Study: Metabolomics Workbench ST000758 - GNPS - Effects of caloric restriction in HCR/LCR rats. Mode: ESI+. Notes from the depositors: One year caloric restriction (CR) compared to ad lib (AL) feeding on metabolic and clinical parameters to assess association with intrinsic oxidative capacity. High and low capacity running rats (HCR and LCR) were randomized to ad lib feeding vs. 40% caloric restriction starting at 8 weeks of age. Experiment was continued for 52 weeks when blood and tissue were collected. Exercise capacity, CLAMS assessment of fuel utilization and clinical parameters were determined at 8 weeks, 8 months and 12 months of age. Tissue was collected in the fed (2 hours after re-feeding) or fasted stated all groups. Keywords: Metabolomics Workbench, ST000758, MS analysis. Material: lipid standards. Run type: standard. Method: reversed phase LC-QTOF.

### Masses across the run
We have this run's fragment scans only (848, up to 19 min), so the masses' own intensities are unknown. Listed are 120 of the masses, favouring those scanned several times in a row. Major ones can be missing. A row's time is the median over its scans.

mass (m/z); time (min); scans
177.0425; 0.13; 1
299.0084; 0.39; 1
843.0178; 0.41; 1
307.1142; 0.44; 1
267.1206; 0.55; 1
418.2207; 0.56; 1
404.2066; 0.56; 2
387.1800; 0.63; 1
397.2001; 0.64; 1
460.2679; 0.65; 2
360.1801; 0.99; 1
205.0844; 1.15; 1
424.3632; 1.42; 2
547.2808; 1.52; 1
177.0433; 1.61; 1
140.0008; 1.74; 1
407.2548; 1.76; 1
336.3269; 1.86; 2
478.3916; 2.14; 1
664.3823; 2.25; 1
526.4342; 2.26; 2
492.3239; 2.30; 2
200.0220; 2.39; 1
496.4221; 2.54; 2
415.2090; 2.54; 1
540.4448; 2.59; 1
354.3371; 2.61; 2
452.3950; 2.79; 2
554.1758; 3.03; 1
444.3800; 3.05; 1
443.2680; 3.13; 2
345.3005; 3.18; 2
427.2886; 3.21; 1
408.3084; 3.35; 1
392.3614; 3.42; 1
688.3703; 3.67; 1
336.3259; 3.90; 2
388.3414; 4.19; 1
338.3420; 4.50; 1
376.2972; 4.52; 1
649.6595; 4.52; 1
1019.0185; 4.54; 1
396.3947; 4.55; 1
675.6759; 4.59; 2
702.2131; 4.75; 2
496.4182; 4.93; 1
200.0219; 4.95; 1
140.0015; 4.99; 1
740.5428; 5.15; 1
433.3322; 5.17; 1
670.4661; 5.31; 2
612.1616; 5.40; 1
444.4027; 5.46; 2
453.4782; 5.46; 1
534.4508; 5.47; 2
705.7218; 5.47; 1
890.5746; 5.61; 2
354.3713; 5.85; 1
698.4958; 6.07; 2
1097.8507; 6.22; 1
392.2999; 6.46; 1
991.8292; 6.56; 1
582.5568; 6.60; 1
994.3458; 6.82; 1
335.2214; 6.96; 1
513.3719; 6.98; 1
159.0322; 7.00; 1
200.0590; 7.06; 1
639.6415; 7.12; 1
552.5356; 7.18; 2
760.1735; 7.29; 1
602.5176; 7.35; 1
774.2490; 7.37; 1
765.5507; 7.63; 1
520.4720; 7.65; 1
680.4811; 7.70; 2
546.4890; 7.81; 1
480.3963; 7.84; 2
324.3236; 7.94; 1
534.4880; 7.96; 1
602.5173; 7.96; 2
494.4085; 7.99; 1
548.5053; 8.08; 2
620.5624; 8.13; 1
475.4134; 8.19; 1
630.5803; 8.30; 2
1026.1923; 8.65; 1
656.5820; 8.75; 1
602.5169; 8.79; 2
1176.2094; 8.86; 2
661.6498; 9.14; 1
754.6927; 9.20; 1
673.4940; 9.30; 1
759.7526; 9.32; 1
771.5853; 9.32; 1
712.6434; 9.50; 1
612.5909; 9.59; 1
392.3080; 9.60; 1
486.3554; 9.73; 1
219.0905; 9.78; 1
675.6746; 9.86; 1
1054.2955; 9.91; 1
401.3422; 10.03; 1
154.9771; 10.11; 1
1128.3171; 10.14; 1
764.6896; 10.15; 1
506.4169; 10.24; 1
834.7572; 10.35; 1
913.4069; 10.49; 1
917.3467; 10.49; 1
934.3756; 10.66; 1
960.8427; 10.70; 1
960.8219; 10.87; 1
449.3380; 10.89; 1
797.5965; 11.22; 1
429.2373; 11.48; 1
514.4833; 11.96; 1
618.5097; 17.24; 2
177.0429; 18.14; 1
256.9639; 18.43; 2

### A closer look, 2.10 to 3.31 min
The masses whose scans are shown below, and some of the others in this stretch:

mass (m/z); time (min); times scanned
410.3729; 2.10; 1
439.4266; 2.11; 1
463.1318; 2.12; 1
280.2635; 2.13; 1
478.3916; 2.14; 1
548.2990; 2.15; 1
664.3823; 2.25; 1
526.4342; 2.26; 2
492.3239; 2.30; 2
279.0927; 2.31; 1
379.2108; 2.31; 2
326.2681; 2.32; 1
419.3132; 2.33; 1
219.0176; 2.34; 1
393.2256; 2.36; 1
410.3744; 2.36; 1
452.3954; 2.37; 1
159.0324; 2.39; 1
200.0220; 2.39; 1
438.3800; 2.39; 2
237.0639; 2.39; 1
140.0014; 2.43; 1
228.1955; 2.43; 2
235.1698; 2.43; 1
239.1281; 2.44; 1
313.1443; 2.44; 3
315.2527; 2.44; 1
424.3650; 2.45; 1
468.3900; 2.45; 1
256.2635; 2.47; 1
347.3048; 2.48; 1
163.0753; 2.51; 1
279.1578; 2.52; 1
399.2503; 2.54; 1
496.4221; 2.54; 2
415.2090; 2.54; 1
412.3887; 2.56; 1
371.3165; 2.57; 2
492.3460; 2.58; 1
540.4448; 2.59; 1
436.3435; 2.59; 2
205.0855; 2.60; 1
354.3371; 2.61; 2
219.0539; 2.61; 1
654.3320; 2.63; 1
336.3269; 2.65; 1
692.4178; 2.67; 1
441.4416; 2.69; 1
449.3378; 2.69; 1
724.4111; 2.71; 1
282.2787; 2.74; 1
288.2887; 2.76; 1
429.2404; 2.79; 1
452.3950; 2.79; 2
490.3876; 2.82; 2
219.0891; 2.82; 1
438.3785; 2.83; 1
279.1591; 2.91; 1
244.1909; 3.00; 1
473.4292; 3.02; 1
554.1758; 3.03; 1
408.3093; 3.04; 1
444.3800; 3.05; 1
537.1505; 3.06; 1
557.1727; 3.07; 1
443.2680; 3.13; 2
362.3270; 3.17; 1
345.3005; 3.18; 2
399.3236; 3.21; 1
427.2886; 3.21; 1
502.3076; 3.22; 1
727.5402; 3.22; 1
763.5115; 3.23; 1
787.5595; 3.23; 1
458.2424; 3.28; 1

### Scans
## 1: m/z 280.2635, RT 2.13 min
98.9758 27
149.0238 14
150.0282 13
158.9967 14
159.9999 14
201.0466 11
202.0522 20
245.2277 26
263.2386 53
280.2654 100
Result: The ion is C18H34NO+.

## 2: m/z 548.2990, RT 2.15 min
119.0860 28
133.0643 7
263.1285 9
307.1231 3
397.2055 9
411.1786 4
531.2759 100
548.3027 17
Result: C33H42NO6+; most likely C33H38O6 as [M+NH4]+. No structure assigned. Confidence 0.90.
Fragment ions: m/z 119.0860 C9H11+; m/z 133.0643 C9H9O+; m/z 263.1285 C15H19O4+; m/z 411.1786 C24H27O6+; m/z 531.2759 C33H39O6+ (loss of NH3); m/z 548.3027 C33H42NO6+ precursor

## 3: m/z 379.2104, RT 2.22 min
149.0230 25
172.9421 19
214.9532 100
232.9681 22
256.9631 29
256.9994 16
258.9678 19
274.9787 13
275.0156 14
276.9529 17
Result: Ion formula probably C21H31O6+. A better scan would help confirm this. Much of the strong signal is not assigned to this ion.

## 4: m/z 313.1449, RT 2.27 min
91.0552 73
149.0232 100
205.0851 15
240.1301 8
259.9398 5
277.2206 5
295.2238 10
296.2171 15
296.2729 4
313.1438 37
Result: [M+H]+ of C19H20O4; a weak lead is Benzyl butyl phthalate, CCCCOC(=O)c1ccccc1C(=O)OCc1ccccc1 or something close to it. A better scan would help confirm this. Confidence 0.56.
Fragment ions: m/z 91.0552 C7H7+; m/z 149.0232 C8H5O3+; m/z 205.0851 C12H13O3+; m/z 313.1438 C19H21O4+ precursor
Structure candidates for C19H20O4 [M+H]+, most likely first: Benzyl butyl phthalate, CCCCOC(=O)c1ccccc1C(=O)OCc1ccccc1: 0.42; 1-O-benzyl 2-O-(2-methylpropyl) benzene-1,2-dicarboxylate, CC(C)COC(=O)c1ccccc1C(=O)OCc1ccccc1: 0.03; not listed: 0.55

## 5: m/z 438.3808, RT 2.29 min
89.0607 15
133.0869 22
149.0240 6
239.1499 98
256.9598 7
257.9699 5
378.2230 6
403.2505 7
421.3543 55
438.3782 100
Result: Neutral losses: NH3 to 421.3543. By mass alone: 133.0869 C6H13O3+, 89.0607 C4H9O2+. Often a marker: 133.0869 (polyethylene glycol unit), 89.0607 (polyethylene glycol unit); isomers are possible. Formula: undetermined. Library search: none.

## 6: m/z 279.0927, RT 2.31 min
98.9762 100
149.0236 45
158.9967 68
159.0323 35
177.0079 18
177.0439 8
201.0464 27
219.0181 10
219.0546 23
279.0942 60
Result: The ion is C18H16OP+. Much of the strong signal is not assigned to this ion.

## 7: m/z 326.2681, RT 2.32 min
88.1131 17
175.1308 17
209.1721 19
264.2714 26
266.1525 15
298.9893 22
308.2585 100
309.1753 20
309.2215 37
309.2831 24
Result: Neutral losses: H2O to 308.2585. By mass alone: 88.1131 C5H14N+. Formula: undetermined. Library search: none.

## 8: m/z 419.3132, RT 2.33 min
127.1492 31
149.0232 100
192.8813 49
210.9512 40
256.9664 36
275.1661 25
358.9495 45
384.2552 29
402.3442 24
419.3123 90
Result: By mass alone: 127.1492 C9H19+. Formula: undetermined. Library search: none.

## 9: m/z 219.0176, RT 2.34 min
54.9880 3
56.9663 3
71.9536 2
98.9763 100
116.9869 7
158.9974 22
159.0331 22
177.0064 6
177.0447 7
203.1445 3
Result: Reads as metal adduct ion. Confidence 0.66.

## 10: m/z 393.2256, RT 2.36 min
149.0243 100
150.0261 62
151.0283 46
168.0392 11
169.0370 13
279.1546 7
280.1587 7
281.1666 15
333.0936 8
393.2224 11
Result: Ion formula probably C22H33O6+. A better scan would help confirm this.

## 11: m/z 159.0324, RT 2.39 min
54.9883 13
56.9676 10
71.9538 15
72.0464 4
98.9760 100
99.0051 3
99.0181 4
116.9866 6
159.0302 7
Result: Reads as inorganic or metal-containing ion. Confidence 0.80.

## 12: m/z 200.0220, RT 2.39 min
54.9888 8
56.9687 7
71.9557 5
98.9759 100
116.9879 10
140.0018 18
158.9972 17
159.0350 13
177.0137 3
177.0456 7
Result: Likely calcium adduct ion: CaC6H10NO4+. Confidence 0.80.

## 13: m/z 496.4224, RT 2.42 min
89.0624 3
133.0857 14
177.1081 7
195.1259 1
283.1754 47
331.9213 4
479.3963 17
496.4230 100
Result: C26H58NO7+; most likely C26H54O7 as [M+NH4]+. No structure assigned. Confidence 0.99. Likely class: Organooxygen compounds.
Fragment ions: m/z 283.1754 C12H27O7+; m/z 479.3963 C26H55O7+ (loss of NH3); m/z 496.4230 C26H58NO7+ precursor

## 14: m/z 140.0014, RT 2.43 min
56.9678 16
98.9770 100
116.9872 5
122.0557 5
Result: Reads as inorganic or metal-containing ion. Confidence 0.80.

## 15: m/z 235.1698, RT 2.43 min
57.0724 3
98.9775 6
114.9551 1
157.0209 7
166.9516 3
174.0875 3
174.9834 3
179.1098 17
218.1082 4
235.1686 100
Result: Ion formula probably C15H23O2+. The call may need more than this one scan.

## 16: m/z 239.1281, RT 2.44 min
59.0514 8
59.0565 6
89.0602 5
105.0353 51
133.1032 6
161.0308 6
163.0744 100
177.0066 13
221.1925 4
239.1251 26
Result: The ion is C13H19O4+. A better scan would help confirm this.

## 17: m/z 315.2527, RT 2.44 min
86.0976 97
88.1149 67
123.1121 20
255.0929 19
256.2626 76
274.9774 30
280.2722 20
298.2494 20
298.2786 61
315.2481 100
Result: By mass alone: 86.0976 C5H12N+. Often a marker: 86.0976 (leucine or isoleucine immonium); isomers are possible. Formula: undetermined. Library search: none.

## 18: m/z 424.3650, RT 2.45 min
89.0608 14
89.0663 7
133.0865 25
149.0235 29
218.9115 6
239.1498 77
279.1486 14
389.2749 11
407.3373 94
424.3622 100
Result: Likely Laureth-5, CCCCCCCCCCCCOCCOCCOCCOCCOCCO or a close isomer (C22H46O6, [M+NH4]+). Confidence 0.74.
Fragment ions: m/z 239.1498 C10H23O6+; m/z 407.3373 C22H47O6+ (loss of NH3); m/z 424.3622 C22H50NO6+ precursor

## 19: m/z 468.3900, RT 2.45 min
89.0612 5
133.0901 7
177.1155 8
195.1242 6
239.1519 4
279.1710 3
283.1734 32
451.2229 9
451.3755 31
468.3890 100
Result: The ion is C24H54NO7+. A better scan would help confirm this.

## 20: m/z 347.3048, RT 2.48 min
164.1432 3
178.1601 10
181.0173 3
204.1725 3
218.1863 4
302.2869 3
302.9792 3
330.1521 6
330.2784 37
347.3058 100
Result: Ion formula probably C22H39N2O+. Confidence 0.53.
Fragment ions: m/z 164.1432 C11H18N+; m/z 178.1601 C12H20N+; m/z 330.2784 C22H36NO+ (loss of NH3); m/z 347.3058 C22H39N2O+ precursor
Structure candidates for C22H38N2O [M+H]+, most likely first: CC1C2CCC3C4CCC5CC(N)CCC5(C)C4CC(O)C32CN1C: 0.14; not listed: 0.86

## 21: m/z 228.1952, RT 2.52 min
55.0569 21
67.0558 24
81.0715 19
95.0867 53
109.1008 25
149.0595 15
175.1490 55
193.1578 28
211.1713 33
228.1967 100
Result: The ion is C13H26NO2+.

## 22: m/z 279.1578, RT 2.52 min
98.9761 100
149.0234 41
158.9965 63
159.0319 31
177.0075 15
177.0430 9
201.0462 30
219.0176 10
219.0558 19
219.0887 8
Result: Likely calcium adduct ion: CaC10H27N2O4+. Confidence 0.73.

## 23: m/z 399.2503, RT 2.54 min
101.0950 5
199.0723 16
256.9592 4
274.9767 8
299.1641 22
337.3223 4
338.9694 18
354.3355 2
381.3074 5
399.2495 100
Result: Tri(butoxyethyl)phosphate, CCCCOCCOP(=O)(OCCOCCCC)OCCOCCCC or a close isomer (C18H39O7P, [M+H]+).

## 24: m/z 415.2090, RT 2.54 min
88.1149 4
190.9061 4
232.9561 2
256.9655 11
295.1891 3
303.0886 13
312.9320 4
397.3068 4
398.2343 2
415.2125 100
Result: Ion formula probably C22H32NaO6+. Another ion of the same compound would help confirm this.

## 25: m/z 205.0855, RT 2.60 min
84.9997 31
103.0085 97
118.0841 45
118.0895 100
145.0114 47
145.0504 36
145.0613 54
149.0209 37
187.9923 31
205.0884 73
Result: Ion formula probably C12H13O3+. The call may need more than this one scan. Much of the strong signal is not assigned to this ion.

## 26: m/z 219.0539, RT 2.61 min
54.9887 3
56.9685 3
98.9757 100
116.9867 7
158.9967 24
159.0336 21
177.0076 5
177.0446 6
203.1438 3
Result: Reads as metal adduct ion. Confidence 0.60.

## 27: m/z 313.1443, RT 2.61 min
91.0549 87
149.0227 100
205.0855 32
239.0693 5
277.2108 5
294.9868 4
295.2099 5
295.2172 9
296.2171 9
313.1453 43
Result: Tentative formulas, best first: C19H21O4+ 0.69. If right, neutral C19H20O4, [M+H]+. Under C19H21O4+: assigned ions: 239.0693 C15H11O3+, 205.0855 C12H13O3+, 149.0227 C8H5O3+, 91.0549 C7H7+. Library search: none.

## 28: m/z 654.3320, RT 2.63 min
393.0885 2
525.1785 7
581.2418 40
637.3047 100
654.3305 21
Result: [M+NH4]+ of C33H50O8P2; best candidate, uncertain: CC(C)(C)c1ccc(OP2(=O)OCC3(CO2)COP(=O)(Oc2ccc(C(C)(C)C)cc2C(C)(C)C)OC3)c(C(C)(C)C)c1. Confidence 0.63.
Fragment ions: m/z 525.1785 C25H35O8P2+; m/z 581.2418 C29H43O8P2+ (loss of C4H11N); m/z 637.3047 C33H51O8P2+ (loss of NH3); m/z 654.3305 C33H54NO8P2+ precursor
Structure candidates for C33H50O8P2 [M+NH4]+, most likely first: CC(C)(C)c1ccc(OP2(=O)OCC3(CO2)COP(=O)(Oc2ccc(C(C)(C)C)cc2C(C)(C)C)OC3)c(C(C)(C)C)c1: 0.63; not listed: 0.37

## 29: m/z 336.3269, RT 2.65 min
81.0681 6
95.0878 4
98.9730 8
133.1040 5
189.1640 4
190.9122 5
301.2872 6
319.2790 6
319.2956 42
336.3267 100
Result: Ion formula probably C22H42NO+.

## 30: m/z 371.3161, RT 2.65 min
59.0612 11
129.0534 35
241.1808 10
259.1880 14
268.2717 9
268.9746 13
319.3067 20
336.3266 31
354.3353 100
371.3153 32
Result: By mass alone: 59.0612 C2H7N2+. Formula: undetermined. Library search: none.

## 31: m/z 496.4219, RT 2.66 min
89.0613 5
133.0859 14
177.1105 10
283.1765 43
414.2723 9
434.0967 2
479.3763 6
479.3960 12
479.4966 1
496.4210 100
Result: Ion formula probably C26H58NO7+. The call may need more than this one scan. Confidence 0.60.
Fragment ions: m/z 283.1765 C12H27O7+; m/z 479.3960 C26H55O7+ (loss of NH3); m/z 496.4210 C26H58NO7+ precursor
Structure candidates for C26H54O7 [M+NH4]+, most likely first: 3,6,9,12,15,18-Hexaoxadotriacontan-1-ol, CCCCCCCCCCCCCCOCCOCCOCCOCCOCCOCCO: 0.20; not listed: 0.80

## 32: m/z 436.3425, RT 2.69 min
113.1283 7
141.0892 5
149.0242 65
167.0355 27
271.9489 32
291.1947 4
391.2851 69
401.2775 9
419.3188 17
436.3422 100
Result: C26H46NO4+; most likely C26H42O4 as [M+NH4]+. No structure assigned. Confidence 0.91. Likely class: Benzene and substituted derivatives.
Fragment ions: m/z 149.0242 C8H5O3+; m/z 291.1947 C18H27O3+; m/z 391.2851 C24H39O4+ (loss of C2H7N); m/z 419.3188 C26H43O4+ (loss of NH3); m/z 436.3422 C26H46NO4+ precursor

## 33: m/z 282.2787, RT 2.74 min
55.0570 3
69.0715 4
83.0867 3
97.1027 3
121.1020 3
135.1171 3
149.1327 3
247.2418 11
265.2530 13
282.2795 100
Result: Tentatively the lipid FA 18:1 amide (C18H35NO, [M+H]+). Confidence 0.50.
Fragment ions: m/z 83.0867 C6H11+; m/z 121.1020 C9H13+; m/z 135.1171 C10H15+; m/z 149.1327 C11H17+; m/z 247.2418 C18H31+ (loss of H2O + NH3); m/z 265.2530 C18H33O+ (loss of NH3); m/z 282.2795 C18H36NO+ precursor

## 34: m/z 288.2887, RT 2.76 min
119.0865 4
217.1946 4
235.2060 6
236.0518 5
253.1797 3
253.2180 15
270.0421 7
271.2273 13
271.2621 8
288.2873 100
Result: Neutral losses: NH3 to 271.2621. Formula: undetermined. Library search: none.

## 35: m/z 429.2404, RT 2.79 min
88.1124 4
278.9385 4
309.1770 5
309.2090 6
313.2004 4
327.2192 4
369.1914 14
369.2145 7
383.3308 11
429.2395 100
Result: By mass alone: 88.1124 C5H14N+. Formula: undetermined. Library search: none.

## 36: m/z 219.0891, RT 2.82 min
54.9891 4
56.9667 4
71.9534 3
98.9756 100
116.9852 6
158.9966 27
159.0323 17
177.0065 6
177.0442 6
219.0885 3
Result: Reads as metal adduct ion. Confidence 0.71.

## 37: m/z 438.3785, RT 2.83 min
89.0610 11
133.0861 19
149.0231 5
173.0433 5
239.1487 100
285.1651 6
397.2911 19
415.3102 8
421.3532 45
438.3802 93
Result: C23H52NO6+; most likely C23H48O6 as [M+NH4]+. No structure assigned. Confidence 0.83. Likely class: Organooxygen compounds. A better scan would help confirm this.
Fragment ions: m/z 239.1487 C10H23O6+; m/z 421.3532 C23H49O6+ (loss of NH3); m/z 438.3802 C23H52NO6+ precursor

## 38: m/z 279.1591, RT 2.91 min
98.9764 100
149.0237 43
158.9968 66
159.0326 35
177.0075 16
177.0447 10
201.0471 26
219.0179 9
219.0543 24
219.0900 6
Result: Ion formula probably C16H23O4+. Possibly formed in the source. Much of the strong signal is not assigned to this ion.

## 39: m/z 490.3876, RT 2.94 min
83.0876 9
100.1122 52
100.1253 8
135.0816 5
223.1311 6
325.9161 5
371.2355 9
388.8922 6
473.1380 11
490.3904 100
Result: C30H52NO4+; most likely C30H51NO4 as [M+H]+. No structure assigned. A better scan would help confirm this. Confidence 0.89.
Fragment ions: m/z 100.1122 C6H14N+; m/z 135.0816 C9H11O+; m/z 490.3904 C30H52NO4+ precursor

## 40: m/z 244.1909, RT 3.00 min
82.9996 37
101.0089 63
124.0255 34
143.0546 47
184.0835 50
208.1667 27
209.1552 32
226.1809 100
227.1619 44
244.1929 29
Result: The ion is C13H26NO3+. Much of the strong signal is not assigned to this ion.

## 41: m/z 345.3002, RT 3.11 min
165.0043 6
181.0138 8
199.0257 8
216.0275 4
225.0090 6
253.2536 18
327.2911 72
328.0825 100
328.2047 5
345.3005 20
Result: The ion is C20H41O4+.

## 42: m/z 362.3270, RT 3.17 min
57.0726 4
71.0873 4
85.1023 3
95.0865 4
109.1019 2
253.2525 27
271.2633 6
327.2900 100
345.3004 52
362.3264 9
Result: Likely the lipid MG 17:0 (C20H40O4, [M+NH4]+). Confidence 0.83.
Fragment ions: m/z 95.0865 C7H11+; m/z 253.2525 C17H33O+; m/z 271.2633 C17H35O2+ (loss of C3H9NO2); m/z 327.2900 C20H39O3+ (loss of H2O + NH3); m/z 345.3004 C20H41O4+ (loss of NH3); m/z 362.3264 C20H44NO4+ precursor

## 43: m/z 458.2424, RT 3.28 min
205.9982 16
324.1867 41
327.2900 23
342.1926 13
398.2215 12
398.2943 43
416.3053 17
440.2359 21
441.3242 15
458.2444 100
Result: Neutral losses: C2H4O2 to 398.2215. Formula: undetermined. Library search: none.

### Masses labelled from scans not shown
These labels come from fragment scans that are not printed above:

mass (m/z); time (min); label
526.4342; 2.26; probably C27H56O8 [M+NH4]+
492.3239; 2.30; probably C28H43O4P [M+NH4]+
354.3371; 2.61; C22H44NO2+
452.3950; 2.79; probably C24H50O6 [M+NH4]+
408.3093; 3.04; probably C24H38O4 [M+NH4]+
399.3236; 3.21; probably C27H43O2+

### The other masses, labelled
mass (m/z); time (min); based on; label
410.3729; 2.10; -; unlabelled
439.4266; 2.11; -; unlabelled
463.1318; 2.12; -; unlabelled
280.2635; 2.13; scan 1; probably C18H34NO+
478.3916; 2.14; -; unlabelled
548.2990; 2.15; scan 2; probably C33H38O6 [M+NH4]+
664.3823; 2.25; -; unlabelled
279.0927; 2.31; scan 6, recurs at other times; probably C18H16OP+ (the spectrum may be mixed) (perhaps background, or a peak's tail)
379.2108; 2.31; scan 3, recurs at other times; tentatively C21H31O6+ (the spectrum may be mixed) (perhaps background, or a peak's tail)
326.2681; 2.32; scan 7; unlabelled
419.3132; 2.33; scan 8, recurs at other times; unlabelled (perhaps background, or a peak's tail)
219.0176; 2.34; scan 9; probably a metal adduct ion
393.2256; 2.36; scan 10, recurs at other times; tentatively C22H33O6+ (perhaps background, or a peak's tail)
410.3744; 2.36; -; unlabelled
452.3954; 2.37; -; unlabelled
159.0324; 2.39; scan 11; probably an inorganic or metal-containing ion
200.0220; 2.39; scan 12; probably a calcium adduct ion
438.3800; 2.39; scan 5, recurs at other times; unlabelled (perhaps background, or a peak's tail)
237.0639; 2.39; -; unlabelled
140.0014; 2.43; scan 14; probably an inorganic or metal-containing ion
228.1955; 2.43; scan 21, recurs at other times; probably C13H26NO2+ (perhaps background, or a peak's tail)
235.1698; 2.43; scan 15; tentatively C15H23O2+
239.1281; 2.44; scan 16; probably C13H19O4+
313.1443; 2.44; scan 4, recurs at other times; tentatively Benzyl butyl phthalate or an isomer, C19H20O4 [M+H]+, usually a lab contaminant (perhaps background, or a peak's tail)
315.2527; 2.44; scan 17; unlabelled
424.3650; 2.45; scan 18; likely Laureth-5 or an isomer, C22H46O6 [M+NH4]+, usually a lab contaminant
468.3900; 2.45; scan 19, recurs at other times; probably C24H54NO7+ (perhaps background, or a peak's tail)
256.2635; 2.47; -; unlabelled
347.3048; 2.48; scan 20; tentatively C22H39N2O+
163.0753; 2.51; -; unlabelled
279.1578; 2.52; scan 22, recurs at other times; probably a calcium adduct ion (perhaps background, or a peak's tail)
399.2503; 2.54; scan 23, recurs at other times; likely Tri(butoxyethyl)phosphate or an isomer, C18H39O7P [M+H]+, usually a lab contaminant (perhaps background, or a peak's tail)
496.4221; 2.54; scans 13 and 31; probably C26H54O7 [M+NH4]+
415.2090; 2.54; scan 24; tentatively C22H32NaO6+
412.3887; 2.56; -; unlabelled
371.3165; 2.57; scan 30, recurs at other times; unlabelled (perhaps background, or a peak's tail)
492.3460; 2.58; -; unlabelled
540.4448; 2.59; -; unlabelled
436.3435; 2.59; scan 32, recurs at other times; probably C26H42O4 [M+NH4]+ (perhaps background, or a peak's tail)
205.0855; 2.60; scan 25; tentatively C12H13O3+ (the spectrum may be mixed)
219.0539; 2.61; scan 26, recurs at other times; probably a metal adduct ion (perhaps background, or a peak's tail)
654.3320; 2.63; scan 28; tentatively CC(C)(C)c1ccc(OP2(=O)OCC3(CO2)COP(=O)(Oc2ccc(C(C)(C)C)cc2C(C)(C)C)OC3)c(C(C)(C)C)c1, C33H50O8P2 [M+NH4]+, usually a lab contaminant
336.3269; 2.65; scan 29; tentatively C22H42NO+
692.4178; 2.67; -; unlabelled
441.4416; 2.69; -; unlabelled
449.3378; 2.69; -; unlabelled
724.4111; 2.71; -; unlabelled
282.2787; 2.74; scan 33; tentatively FA 18:1 amide, C18H35NO [M+H]+, usually a lab contaminant
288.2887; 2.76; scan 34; unlabelled
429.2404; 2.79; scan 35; unlabelled
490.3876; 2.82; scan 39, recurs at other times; probably C30H51NO4 [M+H]+ (perhaps background, or a peak's tail)
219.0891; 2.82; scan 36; probably a metal adduct ion
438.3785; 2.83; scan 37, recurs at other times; probably C23H48O6 [M+NH4]+ (perhaps background, or a peak's tail)
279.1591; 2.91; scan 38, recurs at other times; tentatively C16H23O4+ (the spectrum may be mixed) (perhaps background, or a peak's tail)
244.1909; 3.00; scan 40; probably C13H26NO3+ (the spectrum may be mixed)
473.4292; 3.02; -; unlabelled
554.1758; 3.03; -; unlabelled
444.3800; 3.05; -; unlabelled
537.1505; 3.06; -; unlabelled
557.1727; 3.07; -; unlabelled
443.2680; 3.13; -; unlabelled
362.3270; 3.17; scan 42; likely MG 17:0, C20H40O4 [M+NH4]+
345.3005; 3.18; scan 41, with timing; probably [M+H]+ of the molecule that gives 362.3270 (likely MG 17:0)
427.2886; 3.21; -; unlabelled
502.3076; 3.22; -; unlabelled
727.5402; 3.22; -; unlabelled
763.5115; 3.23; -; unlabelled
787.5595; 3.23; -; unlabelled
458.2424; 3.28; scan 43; unlabelled

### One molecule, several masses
- At 3.17 min, 2 masses probably come from one molecule, likely MG 17:0 (C20H40O4): 362.3270 [M+NH4]+ and 345.3005 [M+H]+.